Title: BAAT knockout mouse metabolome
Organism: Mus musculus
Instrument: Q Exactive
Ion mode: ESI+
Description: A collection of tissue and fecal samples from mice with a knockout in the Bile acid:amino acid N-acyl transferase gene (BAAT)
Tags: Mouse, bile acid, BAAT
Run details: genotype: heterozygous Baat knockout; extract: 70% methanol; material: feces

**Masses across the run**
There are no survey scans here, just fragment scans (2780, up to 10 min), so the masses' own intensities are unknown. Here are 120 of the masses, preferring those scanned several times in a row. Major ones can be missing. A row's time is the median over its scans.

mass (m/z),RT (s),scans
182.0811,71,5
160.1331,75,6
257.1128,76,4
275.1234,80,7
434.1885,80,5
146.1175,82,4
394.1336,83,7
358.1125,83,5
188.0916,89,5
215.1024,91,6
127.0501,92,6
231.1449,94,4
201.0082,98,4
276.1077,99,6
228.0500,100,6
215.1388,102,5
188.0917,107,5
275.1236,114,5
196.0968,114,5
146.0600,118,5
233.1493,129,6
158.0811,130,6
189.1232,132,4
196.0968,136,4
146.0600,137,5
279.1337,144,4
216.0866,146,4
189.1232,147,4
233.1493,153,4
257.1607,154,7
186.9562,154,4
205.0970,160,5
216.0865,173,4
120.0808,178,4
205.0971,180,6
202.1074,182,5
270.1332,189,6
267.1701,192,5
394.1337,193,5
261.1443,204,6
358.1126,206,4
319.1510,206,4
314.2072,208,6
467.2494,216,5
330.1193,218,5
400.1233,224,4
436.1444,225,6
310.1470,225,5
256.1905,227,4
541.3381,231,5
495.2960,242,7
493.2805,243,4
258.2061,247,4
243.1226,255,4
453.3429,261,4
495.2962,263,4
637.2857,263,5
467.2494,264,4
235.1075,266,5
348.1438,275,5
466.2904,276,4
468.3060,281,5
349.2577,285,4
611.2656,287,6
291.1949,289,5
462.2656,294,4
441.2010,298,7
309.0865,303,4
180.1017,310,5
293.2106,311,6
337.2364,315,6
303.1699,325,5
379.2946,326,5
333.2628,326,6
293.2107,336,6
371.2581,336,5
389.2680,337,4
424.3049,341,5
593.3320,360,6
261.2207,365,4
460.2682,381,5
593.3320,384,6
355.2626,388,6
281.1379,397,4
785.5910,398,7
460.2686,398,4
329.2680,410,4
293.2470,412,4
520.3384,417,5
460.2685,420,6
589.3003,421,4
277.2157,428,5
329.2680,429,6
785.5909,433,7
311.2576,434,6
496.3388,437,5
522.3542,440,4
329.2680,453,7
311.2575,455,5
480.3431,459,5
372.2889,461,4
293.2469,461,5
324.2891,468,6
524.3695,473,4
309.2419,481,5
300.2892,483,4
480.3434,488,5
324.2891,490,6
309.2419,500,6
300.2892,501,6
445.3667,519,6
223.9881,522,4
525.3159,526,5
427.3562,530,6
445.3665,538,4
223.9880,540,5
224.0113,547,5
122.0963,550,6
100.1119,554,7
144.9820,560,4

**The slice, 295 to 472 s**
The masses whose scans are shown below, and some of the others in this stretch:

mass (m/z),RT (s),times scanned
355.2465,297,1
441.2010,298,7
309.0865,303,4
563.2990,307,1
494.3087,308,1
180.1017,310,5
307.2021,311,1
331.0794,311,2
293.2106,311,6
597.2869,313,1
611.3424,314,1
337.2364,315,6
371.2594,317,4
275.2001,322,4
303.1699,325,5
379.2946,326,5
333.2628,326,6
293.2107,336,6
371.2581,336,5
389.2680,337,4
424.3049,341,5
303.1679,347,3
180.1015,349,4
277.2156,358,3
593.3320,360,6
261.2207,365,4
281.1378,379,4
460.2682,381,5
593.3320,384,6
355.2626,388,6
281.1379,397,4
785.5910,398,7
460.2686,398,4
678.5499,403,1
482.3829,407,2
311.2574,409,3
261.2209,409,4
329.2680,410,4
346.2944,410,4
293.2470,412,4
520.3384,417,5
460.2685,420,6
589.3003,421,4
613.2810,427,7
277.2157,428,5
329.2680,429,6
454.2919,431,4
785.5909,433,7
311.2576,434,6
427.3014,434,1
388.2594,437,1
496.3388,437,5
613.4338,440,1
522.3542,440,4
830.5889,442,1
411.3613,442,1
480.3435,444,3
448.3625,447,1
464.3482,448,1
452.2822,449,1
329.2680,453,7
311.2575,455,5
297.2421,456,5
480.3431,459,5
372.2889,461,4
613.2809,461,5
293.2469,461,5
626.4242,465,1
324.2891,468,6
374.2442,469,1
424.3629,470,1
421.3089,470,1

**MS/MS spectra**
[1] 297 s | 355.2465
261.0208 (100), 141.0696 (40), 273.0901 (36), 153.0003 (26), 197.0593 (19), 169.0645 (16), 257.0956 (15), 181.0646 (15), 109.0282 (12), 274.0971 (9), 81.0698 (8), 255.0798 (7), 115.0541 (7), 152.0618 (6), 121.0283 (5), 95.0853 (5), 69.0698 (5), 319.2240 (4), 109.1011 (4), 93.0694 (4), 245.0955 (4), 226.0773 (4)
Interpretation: Low-mass fragments fit 141.0696 C11H9+, 115.0541 C9H7+, 109.0282 C6H5O2+, 81.0698 C6H9+.

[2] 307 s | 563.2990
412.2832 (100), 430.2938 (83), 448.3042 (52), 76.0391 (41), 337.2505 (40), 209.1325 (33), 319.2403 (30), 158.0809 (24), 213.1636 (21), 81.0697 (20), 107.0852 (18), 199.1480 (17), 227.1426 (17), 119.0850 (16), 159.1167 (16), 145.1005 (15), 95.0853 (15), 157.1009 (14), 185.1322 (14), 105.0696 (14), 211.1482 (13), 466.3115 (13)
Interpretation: The ion is C26H47N2O9S+.
Annotated peaks:
- 337.2505 C16H37N2O3S+
- 227.1426 C16H19O+
- 213.1636 C16H21+
- 211.1482 C16H19+
- 209.1325 C16H17+
- 199.1480 C15H19+
- 185.1322 C14H17+
- 159.1167 C12H15+
- 158.0809 C7H12NO3+
- 157.1009 C12H13+
- 145.1005 C11H13+
- 119.0850 C9H11+
- 107.0852 C8H11+
- 105.0696 C8H9+
- 95.0853 C7H11+
- 81.0697 C6H9+
- 76.0391 C2H6NO2+

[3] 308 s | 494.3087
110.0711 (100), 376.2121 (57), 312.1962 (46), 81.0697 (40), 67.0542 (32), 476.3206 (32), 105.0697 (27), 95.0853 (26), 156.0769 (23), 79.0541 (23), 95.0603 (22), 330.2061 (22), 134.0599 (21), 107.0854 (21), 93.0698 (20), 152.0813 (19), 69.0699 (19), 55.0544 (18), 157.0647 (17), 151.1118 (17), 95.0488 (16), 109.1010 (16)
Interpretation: The ion is C25H45NNaO7+. Class: Fatty Acyls. This ion alone may not settle the call.
Annotated peaks:
- 157.0647 C11H9O+
- 151.1118 C10H15O+
- 134.0599 C8H8NO+
- 109.1010 C8H13+
- 107.0854 C8H11+
- 105.0697 C8H9+
- 95.0853 C7H11+
- 95.0488 C6H7O+
- 93.0698 C7H9+
- 81.0697 C6H9+
- 79.0541 C6H7+
- 69.0699 C5H9+
- 67.0542 C5H7+
- 55.0544 C4H7+

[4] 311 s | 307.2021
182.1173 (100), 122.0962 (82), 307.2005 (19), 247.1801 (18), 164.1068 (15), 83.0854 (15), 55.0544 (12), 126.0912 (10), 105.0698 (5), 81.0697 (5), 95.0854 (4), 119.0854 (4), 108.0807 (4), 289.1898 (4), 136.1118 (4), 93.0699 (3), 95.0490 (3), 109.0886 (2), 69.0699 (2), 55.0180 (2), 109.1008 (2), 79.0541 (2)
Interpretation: Ion formula probably C17H27N2O3+.
Annotated peaks:
- 307.2005 C17H27N2O3+ (precursor)
- 247.1801 C15H23N2O+ (loss of C2H4O2)
- 182.1173 C10H16NO2+ (loss of C7H11NO)
- 164.1068 C10H14NO+ (loss of C7H13NO2)
- 126.0912 C7H12NO+ (loss of C10H15NO2)
- 122.0962 C8H12N+ (loss of C9H15NO3)
- 119.0854 C9H11+ (loss of C8H16N2O3)
- 108.0807 C7H10N+ (loss of C10H17NO3)
- 105.0698 C8H9+
- 95.0854 C7H11+
- 83.0854 C6H11+
- 81.0697 C6H9+
- 55.0544 C4H7+

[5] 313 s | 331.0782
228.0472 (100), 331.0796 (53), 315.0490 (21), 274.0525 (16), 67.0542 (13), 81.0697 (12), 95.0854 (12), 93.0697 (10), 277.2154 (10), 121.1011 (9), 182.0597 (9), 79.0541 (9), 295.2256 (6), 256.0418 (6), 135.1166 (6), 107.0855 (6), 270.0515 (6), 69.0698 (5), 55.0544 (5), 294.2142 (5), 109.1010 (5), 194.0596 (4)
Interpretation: Low-mass fragments fit 121.1011 C9H13+, 107.0855 C8H11+, 95.0854 C7H11+, 93.0697 C7H9+, 81.0697 C6H9+, 79.0541 C6H7+, 69.0698 C5H9+, 67.0542 C5H7+. Ranked ion formulas (unconfirmed): C10H20O10P+, score 0.39.

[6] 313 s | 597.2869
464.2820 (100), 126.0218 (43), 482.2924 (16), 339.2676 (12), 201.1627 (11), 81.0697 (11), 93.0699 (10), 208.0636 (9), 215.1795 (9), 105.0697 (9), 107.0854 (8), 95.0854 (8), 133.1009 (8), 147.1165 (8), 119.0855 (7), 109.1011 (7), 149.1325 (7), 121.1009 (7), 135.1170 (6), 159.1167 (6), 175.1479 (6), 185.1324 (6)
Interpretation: The ion is C26H49N2O9S2+.

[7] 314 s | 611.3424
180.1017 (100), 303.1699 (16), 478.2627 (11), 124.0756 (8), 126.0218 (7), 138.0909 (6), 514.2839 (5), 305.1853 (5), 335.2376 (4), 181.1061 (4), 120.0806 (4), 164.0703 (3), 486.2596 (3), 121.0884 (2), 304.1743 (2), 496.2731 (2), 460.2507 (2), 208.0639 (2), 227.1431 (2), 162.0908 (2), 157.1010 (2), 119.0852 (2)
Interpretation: Ion formula probably C33H47N4O7+. The call may need more than this one scan.
Annotated peaks:
- 335.2376 C24H31O+
- 305.1853 C17H25N2O3+
- 303.1699 C17H23N2O3+
- 180.1017 C10H14NO2+
- 138.0909 C8H12NO+
- 124.0756 C7H10NO+

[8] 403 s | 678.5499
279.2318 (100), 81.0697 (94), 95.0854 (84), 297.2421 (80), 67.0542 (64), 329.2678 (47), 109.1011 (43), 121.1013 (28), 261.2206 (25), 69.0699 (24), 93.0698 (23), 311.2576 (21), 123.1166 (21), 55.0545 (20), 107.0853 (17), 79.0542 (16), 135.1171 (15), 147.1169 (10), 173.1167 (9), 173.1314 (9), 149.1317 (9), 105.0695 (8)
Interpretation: Ion C37H76NO9+, likely [M+NH4]+ of C37H72O9; structure open. Class: Fatty Acyls.
Annotated peaks:
- 329.2678 C19H37O4+
- 311.2576 C19H35O3+
- 297.2421 C18H33O3+
- 279.2318 C18H31O2+
- 261.2206 C18H29O+
- 173.1314 C13H17+
- 173.1167 C9H17O3+
- 149.1317 C11H17+
- 147.1169 C11H15+
- 135.1171 C10H15+
- 123.1166 C9H15+
- 121.1013 C9H13+
- 109.1011 C8H13+
- 107.0853 C8H11+
- 105.0695 C8H9+
- 95.0854 C7H11+
- 93.0698 C7H9+
- 81.0697 C6H9+
- 79.0542 C6H7+
- 69.0699 C5H9+
- 67.0542 C5H7+
- 55.0545 C4H7+

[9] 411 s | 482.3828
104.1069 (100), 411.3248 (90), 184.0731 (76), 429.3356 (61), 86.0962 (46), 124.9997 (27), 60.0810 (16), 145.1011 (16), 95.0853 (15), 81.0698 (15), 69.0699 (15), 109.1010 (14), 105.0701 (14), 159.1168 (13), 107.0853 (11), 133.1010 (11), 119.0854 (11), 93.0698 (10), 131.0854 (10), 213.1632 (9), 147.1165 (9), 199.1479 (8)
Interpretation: Low-mass fragments fit 159.1168 C12H15+, 147.1165 C11H15+, 145.1011 C11H13+, 133.1010 C10H13+, 131.0854 C10H11+, 119.0854 C9H11+, 109.1010 C8H13+, 107.0853 C8H11+, 105.0701 C8H9+, 104.1069 C5H14NO+, 95.0853 C7H11+, 93.0698 C7H9+, 86.0962 C5H12N+, 81.0698 C6H9+, 69.0699 C5H9+, 60.0810 C3H10N+. Possible markers: 104.1069 (choline).

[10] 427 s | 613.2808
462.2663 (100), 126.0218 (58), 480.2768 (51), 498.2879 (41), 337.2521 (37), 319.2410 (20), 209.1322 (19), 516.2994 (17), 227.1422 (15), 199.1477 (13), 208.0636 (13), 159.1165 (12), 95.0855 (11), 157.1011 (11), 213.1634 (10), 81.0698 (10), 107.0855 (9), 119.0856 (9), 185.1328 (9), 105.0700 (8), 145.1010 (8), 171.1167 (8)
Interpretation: The ion is C26H49N2O10S2+. Class: Steroids and steroid derivatives.
Annotated peaks:
- 516.2994 C26H46NO7S+ (loss of H3NO3S)
- 227.1422 C16H19O+
- 213.1634 C16H21+
- 208.0636 C7H14NO4S+
- 199.1477 C15H19+
- 185.1328 C14H17+
- 171.1167 C13H15+
- 159.1165 C12H15+
- 157.1011 C12H13+
- 145.1010 C11H13+
- 126.0218 C2H8NO3S+
- 119.0856 C9H11+
- 107.0855 C8H11+
- 105.0700 C8H9+
- 95.0855 C7H11+
- 81.0698 C6H9+

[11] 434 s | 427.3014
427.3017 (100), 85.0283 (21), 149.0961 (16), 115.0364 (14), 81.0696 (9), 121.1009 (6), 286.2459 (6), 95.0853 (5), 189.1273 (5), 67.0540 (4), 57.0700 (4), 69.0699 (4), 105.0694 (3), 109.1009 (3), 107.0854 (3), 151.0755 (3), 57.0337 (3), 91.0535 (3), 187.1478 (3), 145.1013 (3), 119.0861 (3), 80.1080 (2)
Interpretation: Low-mass fragments fit 151.0755 C9H11O2+, 149.0961 C10H13O+, 145.1013 C11H13+, 121.1009 C9H13+, 109.1009 C8H13+, 107.0854 C8H11+, 105.0694 C8H9+, 95.0853 C7H11+, 91.0535 C7H7+, 85.0283 C4H5O2+, 81.0696 C6H9+, 69.0699 C5H9+, 67.0540 C5H7+, 57.0700 C4H9+, 57.0337 C3H5O+.

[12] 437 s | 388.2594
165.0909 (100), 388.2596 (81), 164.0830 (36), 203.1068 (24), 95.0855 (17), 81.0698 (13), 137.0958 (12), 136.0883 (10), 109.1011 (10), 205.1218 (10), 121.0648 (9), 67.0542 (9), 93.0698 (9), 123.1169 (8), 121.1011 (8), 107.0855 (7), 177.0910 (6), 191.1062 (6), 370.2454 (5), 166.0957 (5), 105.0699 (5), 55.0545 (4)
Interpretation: Ion formula probably C22H34N3O3+.
Annotated peaks:
- 388.2596 C22H34N3O3+ (precursor)
- 205.1218 C13H17O2+ (loss of C9H17N3O)
- 203.1068 C13H15O2+ (loss of C9H19N3O)
- 191.1062 C12H15O2+ (loss of C10H19N3O)
- 177.0910 C11H13O2+
- 165.0909 C10H13O2+
- 164.0830 C10H12O2+•
- 137.0958 C9H13O+
- 136.0883 C9H12O+•
- 123.1169 C9H15+
- 121.1011 C9H13+
- 121.0648 C8H9O+
- 109.1011 C8H13+
- 107.0855 C8H11+
- 105.0699 C8H9+
- 95.0855 C7H11+
- 93.0698 C7H9+
- 81.0698 C6H9+
- 67.0542 C5H7+
- 55.0545 C4H7+

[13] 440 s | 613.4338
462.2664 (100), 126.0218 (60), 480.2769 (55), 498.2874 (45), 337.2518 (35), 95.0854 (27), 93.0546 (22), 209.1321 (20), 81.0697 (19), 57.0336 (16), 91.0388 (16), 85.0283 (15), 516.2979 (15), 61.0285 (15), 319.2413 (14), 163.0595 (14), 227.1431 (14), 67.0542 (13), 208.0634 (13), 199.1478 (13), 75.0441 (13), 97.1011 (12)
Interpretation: Ion formula probably C30H62NO11+. What was isolated is the M+1 isotope of that ion.

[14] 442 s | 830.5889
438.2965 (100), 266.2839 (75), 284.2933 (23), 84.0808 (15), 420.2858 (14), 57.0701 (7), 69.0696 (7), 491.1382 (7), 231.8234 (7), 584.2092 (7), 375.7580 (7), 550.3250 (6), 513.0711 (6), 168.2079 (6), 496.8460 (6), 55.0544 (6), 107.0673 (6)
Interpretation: Low-mass fragments fit 84.0808 C5H10N+, 69.0696 C5H9+, 57.0701 C4H9+, 55.0544 C4H7+.

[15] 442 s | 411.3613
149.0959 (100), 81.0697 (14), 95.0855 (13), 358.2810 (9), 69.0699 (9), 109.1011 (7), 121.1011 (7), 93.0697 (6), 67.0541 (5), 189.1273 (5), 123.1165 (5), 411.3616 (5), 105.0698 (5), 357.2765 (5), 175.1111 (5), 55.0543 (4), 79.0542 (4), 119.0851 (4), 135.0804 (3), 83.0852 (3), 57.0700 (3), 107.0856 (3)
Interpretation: Ion C29H47O+, likely [M+H]+ of C29H46O; structure open. Class: Prenol lipids.
Possible structures for C29H46O [M+H]+ (probability):
- CC(C)=CCCC(C)CCCC(C)=CCCC1(C)CCc2cc(C)c(C)c(C)c2O1, p=0.13
- CC(C)=CCCC(C)=CCCC(C)CCCC1(C)CCc2c(C)cc(C)c(C)c2O1 (in silico), p=0.07
- not listed, p=0.80
Annotated peaks:
- 411.3616 C29H47O+ (precursor)
- 189.1273 C13H17O+
- 175.1111 C12H15O+
- 149.0959 C10H13O+
- 123.1165 C9H15+
- 121.1011 C9H13+
- 109.1011 C8H13+
- 105.0698 C8H9+
- 95.0855 C7H11+
- 93.0697 C7H9+
- 81.0697 C6H9+
- 79.0542 C6H7+
- 69.0699 C5H9+
- 67.0541 C5H7+
- 55.0543 C4H7+

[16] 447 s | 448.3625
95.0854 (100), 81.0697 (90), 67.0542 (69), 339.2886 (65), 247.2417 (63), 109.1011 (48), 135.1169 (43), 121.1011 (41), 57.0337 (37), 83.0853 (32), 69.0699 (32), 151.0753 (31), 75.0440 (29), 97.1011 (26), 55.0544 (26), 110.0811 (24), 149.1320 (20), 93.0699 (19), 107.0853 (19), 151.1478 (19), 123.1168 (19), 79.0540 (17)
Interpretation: [M+NH4]+ of C24H46O6; a weak lead is Diglyceryl monooleate, CCCCCCCCC=CCCCCCCCC(=O)OCC(O)COCC(O)CO or something close to it. Class: Glycerolipids.
Possible structures for C24H46O6 [M+NH4]+ (probability):
- Diglyceryl monooleate, CCCCCCCCC=CCCCCCCCC(=O)OCC(O)COCC(O)CO, p=0.28
- [2-(2,3-dihydroxypropoxy)-3-hydroxypropyl] octadec-9-enoate, CCCCCCCCC=CCCCCCCCC(=O)OCC(CO)OCC(O)CO, p=0.09
- CCCCCCCCC=CCCCCCCCC(=O)OC(CO)COCC(O)CO, p=0.06
- not listed, p=0.57
Annotated peaks:
- 339.2886 C21H39O3+
- 151.1478 C11H19+
- 151.0753 C9H11O2+
- 149.1320 C11H17+
- 135.1169 C10H15+
- 123.1168 C9H15+
- 121.1011 C9H13+
- 109.1011 C8H13+
- 107.0853 C8H11+
- 97.1011 C7H13+
- 95.0854 C7H11+
- 93.0699 C7H9+
- 83.0853 C6H11+
- 81.0697 C6H9+
- 79.0540 C6H7+
- 75.0440 C3H7O2+
- 69.0699 C5H9+
- 67.0542 C5H7+
- 57.0337 C3H5O+
- 55.0544 C4H7+

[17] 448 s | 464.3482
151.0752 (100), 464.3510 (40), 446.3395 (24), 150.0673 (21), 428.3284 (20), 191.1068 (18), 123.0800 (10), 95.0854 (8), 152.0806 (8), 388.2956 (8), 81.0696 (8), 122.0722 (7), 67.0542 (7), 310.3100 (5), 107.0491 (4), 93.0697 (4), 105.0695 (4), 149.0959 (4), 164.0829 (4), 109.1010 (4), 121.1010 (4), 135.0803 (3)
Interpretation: Precursor loses 2 H2O to 428.3284. Low-mass fragments fit 123.0800 C8H11O+, 95.0854 C7H11+, 81.0696 C6H9+, 67.0542 C5H7+. Ranked ion formulas (unconfirmed): C24H51NO5P+, score 0.28; C26H46N3O4+, score 0.25.

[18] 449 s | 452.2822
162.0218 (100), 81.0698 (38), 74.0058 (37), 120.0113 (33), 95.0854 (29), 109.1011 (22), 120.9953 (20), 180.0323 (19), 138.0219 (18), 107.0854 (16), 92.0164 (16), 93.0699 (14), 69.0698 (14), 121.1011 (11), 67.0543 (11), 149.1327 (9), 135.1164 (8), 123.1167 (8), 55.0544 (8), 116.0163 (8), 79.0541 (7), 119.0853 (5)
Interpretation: Tentatively CC(=O)NC(CS(=O)CC=C(C)CCC=C(C)CCC=C(C)CCC=C(C)C)C(=O)O (C25H41NO4S, [M+H]+).
Possible structures for C25H41NO4S [M+H]+ (probability):
- CC(=O)NC(CS(=O)CC=C(C)CCC=C(C)CCC=C(C)CCC=C(C)C)C(=O)O, p=0.53
- not listed, p=0.47
Annotated peaks:
- 180.0323 C5H10NO4S+
- 162.0218 C5H8NO3S+
- 149.1327 C11H17+
- 138.0219 C3H8NO3S+
- 135.1164 C10H15+
- 123.1167 C9H15+
- 121.1011 C9H13+
- 120.9953 C3H5O3S+
- 120.0113 C3H6NO2S+
- 119.0853 C9H11+
- 116.0163 C4H6NOS+
- 109.1011 C8H13+
- 107.0854 C8H11+
- 95.0854 C7H11+
- 93.0699 C7H9+
- 92.0164 C2H6NOS+
- 81.0698 C6H9+
- 79.0541 C6H7+
- 74.0058 C2H4NS+
- 69.0698 C5H9+
- 67.0543 C5H7+
- 55.0544 C4H7+

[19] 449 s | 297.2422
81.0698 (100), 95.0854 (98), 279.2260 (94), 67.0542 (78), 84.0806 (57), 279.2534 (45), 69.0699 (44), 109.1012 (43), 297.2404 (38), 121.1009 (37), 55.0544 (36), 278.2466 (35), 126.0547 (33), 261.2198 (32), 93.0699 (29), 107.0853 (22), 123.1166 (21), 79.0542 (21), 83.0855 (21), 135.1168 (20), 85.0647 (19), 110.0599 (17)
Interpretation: Low-mass fragments fit 135.1168 C10H15+, 123.1166 C9H15+, 121.1009 C9H13+, 109.1012 C8H13+, 107.0853 C8H11+, 95.0854 C7H11+, 93.0699 C7H9+, 85.0647 C5H9O+, 84.0806 C5H10N+, 83.0855 C6H11+, 81.0698 C6H9+, 79.0542 C6H7+, 69.0699 C5H9+, 67.0542 C5H7+, 55.0544 C4H7+. Possible markers: 84.0806 (lysine or pipecolate immonium).

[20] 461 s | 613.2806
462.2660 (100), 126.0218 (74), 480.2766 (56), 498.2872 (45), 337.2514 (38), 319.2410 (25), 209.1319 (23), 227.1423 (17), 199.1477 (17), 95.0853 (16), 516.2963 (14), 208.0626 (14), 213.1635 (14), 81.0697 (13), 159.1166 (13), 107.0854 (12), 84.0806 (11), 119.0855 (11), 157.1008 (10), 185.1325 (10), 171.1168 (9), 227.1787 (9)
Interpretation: The ion is C26H49N2O10S2+. Class: Steroids and steroid derivatives.
Annotated peaks:
- 227.1787 C17H23+
- 227.1423 C16H19O+
- 213.1635 C16H21+
- 199.1477 C15H19+
- 185.1325 C14H17+
- 171.1168 C13H15+
- 159.1166 C12H15+
- 157.1008 C12H13+
- 126.0218 C2H8NO3S+
- 119.0855 C9H11+
- 107.0854 C8H11+
- 95.0853 C7H11+
- 84.0806 C5H10N+
- 81.0697 C6H9+

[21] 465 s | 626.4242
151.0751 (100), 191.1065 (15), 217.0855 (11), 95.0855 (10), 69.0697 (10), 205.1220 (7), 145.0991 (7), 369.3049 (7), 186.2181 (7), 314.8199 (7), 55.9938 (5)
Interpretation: Ion formula probably C34H60NO9+.
Annotated peaks:
- 217.0855 C13H13O3+
- 205.1220 C13H17O2+
- 191.1065 C12H15O2+
- 151.0751 C9H11O2+
- 95.0855 C7H11+
- 69.0697 C5H9+

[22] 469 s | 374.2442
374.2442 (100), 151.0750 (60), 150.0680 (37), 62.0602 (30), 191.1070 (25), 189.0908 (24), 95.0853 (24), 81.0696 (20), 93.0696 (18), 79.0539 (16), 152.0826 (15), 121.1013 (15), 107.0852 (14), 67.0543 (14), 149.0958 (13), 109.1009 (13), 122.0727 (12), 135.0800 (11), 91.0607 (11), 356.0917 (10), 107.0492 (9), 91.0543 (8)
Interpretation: Low-mass fragments fit 149.0958 C10H13O+, 135.0800 C9H11O+, 121.1013 C9H13+, 109.1009 C8H13+, 107.0852 C8H11+, 107.0492 C7H7O+, 95.0853 C7H11+, 93.0696 C7H9+, 91.0543 C7H7+, 81.0696 C6H9+, 79.0539 C6H7+, 67.0543 C5H7+, 62.0602 C2H8NO+. Ranked ion formulas (unconfirmed): C19H37NO4P+, score 0.37.

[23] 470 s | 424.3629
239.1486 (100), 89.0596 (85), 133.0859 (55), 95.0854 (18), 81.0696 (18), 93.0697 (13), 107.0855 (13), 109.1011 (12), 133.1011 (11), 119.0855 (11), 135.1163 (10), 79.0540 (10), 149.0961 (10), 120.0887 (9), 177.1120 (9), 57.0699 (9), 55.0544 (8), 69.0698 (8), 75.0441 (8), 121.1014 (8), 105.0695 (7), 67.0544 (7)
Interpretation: Likely Laureth-5, CCCCCCCCCCCCOCCOCCOCCOCCOCCO or a close isomer (C22H46O6, [M+NH4]+). Class: Organooxygen compounds.
Possible structures for C22H46O6 [M+NH4]+ (probability):
- Laureth-5, CCCCCCCCCCCCOCCOCCOCCOCCOCCO, p=0.18
- CCCCCCCCCCC(C)OCCOCCOCCOCCOCCO, p=0.08
- CCCCCCCCCC(CC)OCCOCCOCCOCCOCCO, p=0.05
- not listed, p=0.69
Annotated peaks:
- 239.1486 C10H23O6+ (loss of C12H27N)
- 149.0961 C10H13O+
- 135.1163 C10H15+
- 133.1011 C10H13+
- 121.1014 C9H13+
- 119.0855 C9H11+
- 109.1011 C8H13+
- 107.0855 C8H11+
- 105.0695 C8H9+
- 95.0854 C7H11+
- 93.0697 C7H9+
- 81.0696 C6H9+
- 79.0540 C6H7+
- 75.0441 C3H7O2+
- 69.0698 C5H9+
- 67.0544 C5H7+
- 57.0699 C4H9+
- 55.0544 C4H7+

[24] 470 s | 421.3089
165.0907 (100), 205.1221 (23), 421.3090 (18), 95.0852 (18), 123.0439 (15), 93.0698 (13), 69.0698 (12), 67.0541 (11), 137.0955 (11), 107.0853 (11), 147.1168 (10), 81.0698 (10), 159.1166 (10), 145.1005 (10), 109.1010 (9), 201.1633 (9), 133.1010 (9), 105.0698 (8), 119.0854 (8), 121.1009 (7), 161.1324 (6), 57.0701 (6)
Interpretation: Ion formula probably C29H41O2+.
Possible structures (probability):
- CC(C)=CCCC(C)=CC=CC(C)=CC=CC1(C)CCc2c(C)c(O)c(C)c(C)c2O1 as [M+H]+, p=0.19
- COc1cc(C)c(OC)c(CC=C(C)CC(O)C=C(C)CCC=C(C)C(O)CC=C(C)C)c1 as [M+H-2H2O]+ (in silico), p=0.05
- CC(=CCCC(C)=CCCC1(C)CCc2c(C)c(O)c(C)c(C)c2O1)CCC=C(CO)CO as [M+H-2H2O]+, p=0.03
- not listed, p=0.73
Annotated peaks:
- 421.3090 C29H41O2+ (precursor)
- 205.1221 C13H17O2+
- 201.1633 C15H21+
- 165.0907 C10H13O2+
- 161.1324 C12H17+
- 159.1166 C12H15+
- 147.1168 C11H15+
- 145.1005 C11H13+
- 137.0955 C9H13O+
- 133.1010 C10H13+
- 123.0439 C7H7O2+
- 121.1009 C9H13+
- 119.0854 C9H11+
- 109.1010 C8H13+
- 107.0853 C8H11+
- 105.0698 C8H9+
- 95.0852 C7H11+
- 93.0698 C7H9+
- 81.0698 C6H9+
- 69.0698 C5H9+
- 67.0541 C5H7+
- 57.0701 C4H9+

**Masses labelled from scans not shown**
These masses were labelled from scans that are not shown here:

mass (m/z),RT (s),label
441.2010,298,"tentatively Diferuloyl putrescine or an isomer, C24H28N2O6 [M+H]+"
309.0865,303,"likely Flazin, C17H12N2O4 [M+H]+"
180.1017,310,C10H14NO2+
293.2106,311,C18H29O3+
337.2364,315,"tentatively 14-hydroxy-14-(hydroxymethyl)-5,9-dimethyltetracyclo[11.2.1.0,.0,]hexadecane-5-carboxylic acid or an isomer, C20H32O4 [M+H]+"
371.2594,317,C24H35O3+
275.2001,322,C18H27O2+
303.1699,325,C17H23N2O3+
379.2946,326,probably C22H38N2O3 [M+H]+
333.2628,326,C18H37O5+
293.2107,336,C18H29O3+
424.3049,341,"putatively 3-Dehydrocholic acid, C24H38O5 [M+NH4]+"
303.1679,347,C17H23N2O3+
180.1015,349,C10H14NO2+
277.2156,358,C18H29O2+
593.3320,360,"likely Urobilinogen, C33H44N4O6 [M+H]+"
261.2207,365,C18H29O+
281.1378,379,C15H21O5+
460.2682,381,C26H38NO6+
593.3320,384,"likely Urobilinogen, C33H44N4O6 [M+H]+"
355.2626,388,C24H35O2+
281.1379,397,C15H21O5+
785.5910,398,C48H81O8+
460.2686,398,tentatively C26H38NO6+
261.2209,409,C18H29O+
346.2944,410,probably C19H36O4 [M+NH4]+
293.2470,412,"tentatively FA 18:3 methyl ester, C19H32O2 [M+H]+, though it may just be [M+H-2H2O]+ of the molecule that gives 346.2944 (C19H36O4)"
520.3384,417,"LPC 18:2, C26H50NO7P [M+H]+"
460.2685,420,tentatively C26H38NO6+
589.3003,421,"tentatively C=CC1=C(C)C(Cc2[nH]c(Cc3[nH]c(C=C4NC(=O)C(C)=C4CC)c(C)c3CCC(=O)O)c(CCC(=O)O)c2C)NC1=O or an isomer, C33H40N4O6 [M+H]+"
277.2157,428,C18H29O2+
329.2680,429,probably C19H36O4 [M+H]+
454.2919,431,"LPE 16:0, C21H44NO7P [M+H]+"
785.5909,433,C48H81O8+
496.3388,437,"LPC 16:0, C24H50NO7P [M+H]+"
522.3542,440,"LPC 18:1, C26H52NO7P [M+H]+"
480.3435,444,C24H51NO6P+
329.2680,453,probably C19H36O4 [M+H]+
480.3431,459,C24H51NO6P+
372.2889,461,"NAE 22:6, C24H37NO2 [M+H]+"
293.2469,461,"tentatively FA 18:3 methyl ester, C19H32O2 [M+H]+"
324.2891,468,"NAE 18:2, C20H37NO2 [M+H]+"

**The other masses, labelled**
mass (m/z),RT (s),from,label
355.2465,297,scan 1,unassigned
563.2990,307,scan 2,C26H47N2O9S+
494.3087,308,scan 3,probably C25H45NNaO7+
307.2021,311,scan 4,tentatively C17H27N2O3+
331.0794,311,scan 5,unassigned
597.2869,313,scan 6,probably C26H49N2O9S2+
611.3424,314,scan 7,tentatively C33H47N4O7+
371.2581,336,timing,probably [M+H-2H2O]+ of the molecule that gives 424.3049 (putatively 3-Dehydrocholic acid)
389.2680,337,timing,probably [M+H-H2O]+ of the molecule that gives 424.3049 (putatively 3-Dehydrocholic acid)
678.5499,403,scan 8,probably C37H72O9 [M+NH4]+
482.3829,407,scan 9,unassigned
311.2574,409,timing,probably [M+H-H2O]+ of the molecule that gives 346.2944 (C19H36O4)
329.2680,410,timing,probably [M+H]+ of the molecule that gives 346.2944 (C19H36O4)
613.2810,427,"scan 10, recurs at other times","C26H49N2O10S2+ (perhaps background, or a peak's tail)"
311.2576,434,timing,probably [M+H-H2O]+ of the molecule that gives 329.2680 (C19H36O4)
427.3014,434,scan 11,unassigned
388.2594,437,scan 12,tentatively C22H34N3O3+
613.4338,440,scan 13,perhaps an isotope peak of C30H62NO11+
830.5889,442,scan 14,unassigned
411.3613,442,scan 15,probably C29H46O [M+H]+
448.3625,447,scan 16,"tentatively Diglyceryl monooleate or an isomer, C24H46O6 [M+NH4]+"
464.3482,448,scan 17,unassigned
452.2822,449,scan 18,"tentatively CC(=O)NC(CS(=O)CC=C(C)CCC=C(C)CCC=C(C)CCC=C(C)C)C(=O)O, C25H41NO4S [M+H]+"
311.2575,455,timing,probably [M+H-H2O]+ of the molecule that gives 329.2680 (C19H36O4)
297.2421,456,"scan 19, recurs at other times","unassigned (perhaps background, or a peak's tail)"
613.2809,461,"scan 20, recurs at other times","C26H49N2O10S2+ (perhaps background, or a peak's tail)"
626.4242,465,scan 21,tentatively C34H60NO9+
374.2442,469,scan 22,unassigned
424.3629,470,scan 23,"likely Laureth-5 or an isomer, C22H46O6 [M+NH4]+, usually a lab contaminant"
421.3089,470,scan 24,tentatively C29H41O2+

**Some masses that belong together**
- At 341 s, 3 masses probably come from one molecule, putatively 3-Dehydrocholic acid (C24H38O5): 424.3049 [M+NH4]+, 389.2680 [M+H-H2O]+ and 371.2581 [M+H-2H2O]+.
- At 410 s, 3 masses probably come from one molecule, C19H36O4: 346.2944 [M+NH4]+, 329.2680 [M+H]+ and 311.2574 [M+H-H2O]+.
- At 429 s, 2 masses probably come from one molecule, C19H36O4: 329.2680 [M+H]+ and 311.2576 [M+H-H2O]+.
- At 453 s, 2 masses probably come from one molecule, C19H36O4: 329.2680 [M+H]+ and 311.2575 [M+H-H2O]+.